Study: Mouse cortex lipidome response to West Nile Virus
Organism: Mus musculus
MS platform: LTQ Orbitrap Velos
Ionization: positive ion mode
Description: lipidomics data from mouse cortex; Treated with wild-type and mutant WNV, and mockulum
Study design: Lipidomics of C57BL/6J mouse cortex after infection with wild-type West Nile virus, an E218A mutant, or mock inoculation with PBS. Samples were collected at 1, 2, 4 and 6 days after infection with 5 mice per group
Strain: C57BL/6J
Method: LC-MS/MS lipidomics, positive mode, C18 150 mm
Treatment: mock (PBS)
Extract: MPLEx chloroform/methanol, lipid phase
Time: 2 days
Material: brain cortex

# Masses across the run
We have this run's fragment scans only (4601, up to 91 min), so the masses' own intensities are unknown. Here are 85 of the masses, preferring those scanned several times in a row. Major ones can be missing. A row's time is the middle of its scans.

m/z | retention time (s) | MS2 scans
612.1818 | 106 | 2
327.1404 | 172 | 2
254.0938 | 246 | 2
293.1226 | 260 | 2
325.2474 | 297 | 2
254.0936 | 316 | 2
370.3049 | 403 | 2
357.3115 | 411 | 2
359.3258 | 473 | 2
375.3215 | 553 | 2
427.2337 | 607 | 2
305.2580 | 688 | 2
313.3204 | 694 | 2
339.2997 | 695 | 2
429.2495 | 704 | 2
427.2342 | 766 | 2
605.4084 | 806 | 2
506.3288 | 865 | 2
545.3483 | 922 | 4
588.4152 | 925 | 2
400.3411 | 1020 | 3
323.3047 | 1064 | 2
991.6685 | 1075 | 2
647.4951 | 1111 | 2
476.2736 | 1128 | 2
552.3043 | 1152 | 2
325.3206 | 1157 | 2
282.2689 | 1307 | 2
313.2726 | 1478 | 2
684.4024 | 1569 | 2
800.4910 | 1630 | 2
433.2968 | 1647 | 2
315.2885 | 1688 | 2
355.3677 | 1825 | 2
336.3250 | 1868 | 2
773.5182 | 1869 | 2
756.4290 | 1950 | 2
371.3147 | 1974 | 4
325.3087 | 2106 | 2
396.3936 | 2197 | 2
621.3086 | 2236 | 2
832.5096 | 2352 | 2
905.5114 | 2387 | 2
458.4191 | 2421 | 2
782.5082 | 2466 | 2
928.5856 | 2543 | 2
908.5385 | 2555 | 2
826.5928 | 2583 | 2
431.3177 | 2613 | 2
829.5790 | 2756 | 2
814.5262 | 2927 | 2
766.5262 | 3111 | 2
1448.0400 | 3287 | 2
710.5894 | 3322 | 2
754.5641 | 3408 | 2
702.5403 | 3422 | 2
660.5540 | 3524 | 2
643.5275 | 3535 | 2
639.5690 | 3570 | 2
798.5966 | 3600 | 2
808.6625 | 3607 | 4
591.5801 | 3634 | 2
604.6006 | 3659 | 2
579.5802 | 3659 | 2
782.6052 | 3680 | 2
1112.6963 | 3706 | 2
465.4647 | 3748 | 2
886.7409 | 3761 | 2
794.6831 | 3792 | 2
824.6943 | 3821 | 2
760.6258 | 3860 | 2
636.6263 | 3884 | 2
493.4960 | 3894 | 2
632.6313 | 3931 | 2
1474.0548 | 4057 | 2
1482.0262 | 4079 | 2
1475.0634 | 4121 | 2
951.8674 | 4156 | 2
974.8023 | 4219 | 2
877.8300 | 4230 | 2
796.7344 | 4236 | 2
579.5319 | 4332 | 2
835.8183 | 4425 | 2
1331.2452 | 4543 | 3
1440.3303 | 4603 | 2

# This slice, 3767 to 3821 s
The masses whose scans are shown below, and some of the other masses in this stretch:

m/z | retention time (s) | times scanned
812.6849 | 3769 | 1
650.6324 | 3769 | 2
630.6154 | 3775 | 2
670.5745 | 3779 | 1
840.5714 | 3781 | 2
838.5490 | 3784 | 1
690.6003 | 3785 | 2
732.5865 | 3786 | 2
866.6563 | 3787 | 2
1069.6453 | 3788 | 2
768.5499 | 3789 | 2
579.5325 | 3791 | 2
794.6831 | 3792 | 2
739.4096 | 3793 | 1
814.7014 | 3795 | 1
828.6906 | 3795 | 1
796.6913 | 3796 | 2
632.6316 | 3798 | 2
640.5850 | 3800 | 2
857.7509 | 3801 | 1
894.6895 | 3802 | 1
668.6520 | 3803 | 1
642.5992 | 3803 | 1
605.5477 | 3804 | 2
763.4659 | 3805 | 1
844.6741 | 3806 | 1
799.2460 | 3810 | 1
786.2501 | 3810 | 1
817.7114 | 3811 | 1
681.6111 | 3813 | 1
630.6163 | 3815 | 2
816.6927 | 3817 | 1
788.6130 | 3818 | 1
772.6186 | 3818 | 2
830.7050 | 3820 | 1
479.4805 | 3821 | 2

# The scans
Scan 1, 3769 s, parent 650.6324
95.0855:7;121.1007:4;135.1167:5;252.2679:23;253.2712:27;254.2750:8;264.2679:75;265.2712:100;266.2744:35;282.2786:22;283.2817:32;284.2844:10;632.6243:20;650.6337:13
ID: Ion formula probably C42H82NO3+. The selected precursor is its M+2 isotope peak.

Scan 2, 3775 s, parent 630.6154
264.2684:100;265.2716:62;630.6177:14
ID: Likely formula C42H81NO3 ([M+H-H2O]+, ion C42H80NO2+). Likely class: Sphingolipids.
Peaks: 630.6177 precursor; 264.2684 C18H34N+

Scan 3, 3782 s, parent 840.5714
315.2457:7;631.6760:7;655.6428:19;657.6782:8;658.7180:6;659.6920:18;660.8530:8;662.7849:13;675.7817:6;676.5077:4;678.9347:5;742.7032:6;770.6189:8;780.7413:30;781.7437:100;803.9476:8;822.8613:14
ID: Ion formula probably C46H83NO10P+.

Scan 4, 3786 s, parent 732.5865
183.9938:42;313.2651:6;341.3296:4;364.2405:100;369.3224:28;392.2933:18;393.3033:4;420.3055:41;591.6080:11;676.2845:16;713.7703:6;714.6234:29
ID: Ion formula probably C41H83NO7P+.
Peaks: 591.6080 C40H79O2+

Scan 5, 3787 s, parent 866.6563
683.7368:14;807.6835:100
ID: Ion formula probably C48H94NNaO8P+. A better scan would help confirm this. Much of the strong signal is not assigned to this ion.

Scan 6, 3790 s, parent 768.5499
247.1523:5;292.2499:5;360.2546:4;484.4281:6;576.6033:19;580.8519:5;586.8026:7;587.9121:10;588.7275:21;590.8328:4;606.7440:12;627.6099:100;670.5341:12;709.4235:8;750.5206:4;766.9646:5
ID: Ion formula probably C43H79NO8P+.

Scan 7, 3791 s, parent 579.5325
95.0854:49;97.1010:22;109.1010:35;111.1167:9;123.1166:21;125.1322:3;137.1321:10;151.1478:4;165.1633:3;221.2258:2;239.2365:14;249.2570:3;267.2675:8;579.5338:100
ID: The ion is C37H71O4+. Likely class: Glycerolipids.
Peaks: 579.5338 precursor; 267.2675 C18H35O+; 249.2570 C18H33+; 239.2365 C16H31O+; 221.2258 C16H29+; 165.1633 C12H21+; 151.1478 C11H19+; 137.1321 C10H17+; 125.1322 C9H17+; 123.1166 C9H15+; 111.1167 C8H15+; 109.1010 C8H13+; 97.1010 C7H13+; 95.0854 C7H11+

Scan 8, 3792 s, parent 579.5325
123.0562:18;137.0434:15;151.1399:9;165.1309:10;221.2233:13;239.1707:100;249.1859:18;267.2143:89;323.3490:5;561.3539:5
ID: The ion is C37H71O4+. A better scan would help confirm this.

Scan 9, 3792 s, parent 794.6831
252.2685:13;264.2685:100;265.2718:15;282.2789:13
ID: Likely formula C48H93NO8 ([M+H-H2O]+, ion C48H92NO7+). Likely class: Sphingolipids.
Peaks: 282.2789 C18H36NO+; 264.2685 C18H34N+; 252.2685 C17H34N+

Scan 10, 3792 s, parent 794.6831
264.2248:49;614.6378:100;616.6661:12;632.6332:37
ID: Probably HexCer 42:1;O2, C48H93NO8, as [M+H-H2O]+.
Peaks: 632.6332 C42H82NO2+

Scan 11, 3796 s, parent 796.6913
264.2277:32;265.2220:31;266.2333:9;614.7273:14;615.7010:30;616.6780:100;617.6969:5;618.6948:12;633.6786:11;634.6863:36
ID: Ion formula probably C48H92NO7+. The selected precursor is its M+2 isotope peak.

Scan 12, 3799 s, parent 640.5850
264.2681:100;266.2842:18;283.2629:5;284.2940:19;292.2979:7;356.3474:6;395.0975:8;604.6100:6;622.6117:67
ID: Ion formula probably C39H78NO5+. A better scan would help confirm this.
Peaks: 284.2940 C18H38NO+; 283.2629 C18H35O2+; 266.2842 C18H36N+; 264.2681 C18H34N+

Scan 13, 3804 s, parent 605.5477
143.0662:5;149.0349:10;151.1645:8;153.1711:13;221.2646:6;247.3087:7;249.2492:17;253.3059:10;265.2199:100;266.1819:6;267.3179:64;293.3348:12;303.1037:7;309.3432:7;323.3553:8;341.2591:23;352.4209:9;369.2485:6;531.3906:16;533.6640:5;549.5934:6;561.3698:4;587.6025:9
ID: The ion is C39H73O4+. A better scan would help confirm this.

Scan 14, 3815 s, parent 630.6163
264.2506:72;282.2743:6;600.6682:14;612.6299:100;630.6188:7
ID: The ion is C42H80NO2+. A better scan would help confirm this. Much of the strong signal is not assigned to this ion.

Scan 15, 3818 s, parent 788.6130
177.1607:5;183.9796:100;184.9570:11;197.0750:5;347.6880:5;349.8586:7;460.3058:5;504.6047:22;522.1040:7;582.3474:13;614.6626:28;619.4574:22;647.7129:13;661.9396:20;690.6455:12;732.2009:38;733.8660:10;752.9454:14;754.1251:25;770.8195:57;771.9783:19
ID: Ion formula probably C44H87NO8P+. A better scan would help confirm this.

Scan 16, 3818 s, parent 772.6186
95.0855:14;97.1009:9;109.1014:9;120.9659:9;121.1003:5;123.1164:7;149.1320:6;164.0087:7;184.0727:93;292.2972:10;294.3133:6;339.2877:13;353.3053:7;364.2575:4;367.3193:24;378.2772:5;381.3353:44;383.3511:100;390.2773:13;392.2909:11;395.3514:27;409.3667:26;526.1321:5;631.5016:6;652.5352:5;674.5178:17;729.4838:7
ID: [M+H]+ of PC O-36:2, C44H86NO7P (rule-based lipid annotation).
Peaks: 409.3667 C26H49O3+; 395.3514 C25H47O3+; 392.2909 C20H43NO4P+; 383.3511 C24H47O3+; 381.3353 C24H45O3+; 367.3193 C23H43O3+; 353.3053 C22H41O3+; 339.2877 C21H39O3+; 184.0727 C5H15NO4P+; 149.1320 C11H17+; 123.1164 C9H15+; 121.1003 C9H13+; 109.1014 C8H13+; 97.1009 C7H13+; 95.0855 C7H11+

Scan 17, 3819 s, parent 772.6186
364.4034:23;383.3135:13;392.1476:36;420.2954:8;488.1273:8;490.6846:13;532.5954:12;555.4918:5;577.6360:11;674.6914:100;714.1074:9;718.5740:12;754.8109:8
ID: Ion formula probably C44H87NO7P+.

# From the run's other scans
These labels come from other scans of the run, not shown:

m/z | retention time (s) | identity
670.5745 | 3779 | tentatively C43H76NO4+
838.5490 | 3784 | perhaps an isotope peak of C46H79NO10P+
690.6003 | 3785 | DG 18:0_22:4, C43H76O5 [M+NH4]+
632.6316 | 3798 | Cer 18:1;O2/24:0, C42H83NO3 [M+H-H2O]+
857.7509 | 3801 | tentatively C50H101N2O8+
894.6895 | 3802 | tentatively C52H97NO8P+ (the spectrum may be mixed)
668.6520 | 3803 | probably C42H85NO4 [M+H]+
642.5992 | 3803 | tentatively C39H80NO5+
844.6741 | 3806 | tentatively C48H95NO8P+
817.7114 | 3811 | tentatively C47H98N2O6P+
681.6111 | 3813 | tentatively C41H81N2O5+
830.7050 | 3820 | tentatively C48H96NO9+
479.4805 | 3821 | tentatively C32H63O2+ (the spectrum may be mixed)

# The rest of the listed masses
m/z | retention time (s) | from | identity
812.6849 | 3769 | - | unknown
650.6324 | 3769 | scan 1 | perhaps an isotope peak of C42H82NO3+
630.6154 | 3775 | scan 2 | probably C42H81NO3 [M+H-H2O]+
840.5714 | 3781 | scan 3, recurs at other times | tentatively C46H83NO10P+ (perhaps background, or a peak's tail)
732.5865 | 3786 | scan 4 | tentatively C41H83NO7P+
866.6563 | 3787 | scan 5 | tentatively C48H94NNaO8P+ (the spectrum may be mixed)
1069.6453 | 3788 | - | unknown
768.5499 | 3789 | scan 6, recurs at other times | tentatively C43H79NO8P+ (perhaps background, or a peak's tail)
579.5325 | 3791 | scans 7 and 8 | C37H71O4+
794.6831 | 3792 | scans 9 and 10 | likely HexCer 42:1;O2, C48H93NO8 [M+H-H2O]+
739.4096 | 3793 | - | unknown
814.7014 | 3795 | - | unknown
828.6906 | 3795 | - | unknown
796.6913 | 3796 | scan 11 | perhaps an isotope peak of C48H92NO7+
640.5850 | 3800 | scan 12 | tentatively C39H78NO5+
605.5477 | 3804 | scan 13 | probably C39H73O4+
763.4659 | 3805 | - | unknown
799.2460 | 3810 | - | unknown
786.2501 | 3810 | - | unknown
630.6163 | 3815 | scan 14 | probably C42H80NO2+ (the spectrum may be mixed)
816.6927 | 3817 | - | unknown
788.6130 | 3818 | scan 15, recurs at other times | tentatively C44H87NO8P+ (perhaps background, or a peak's tail)
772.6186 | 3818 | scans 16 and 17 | PC O-36:2, C44H86NO7P [M+H]+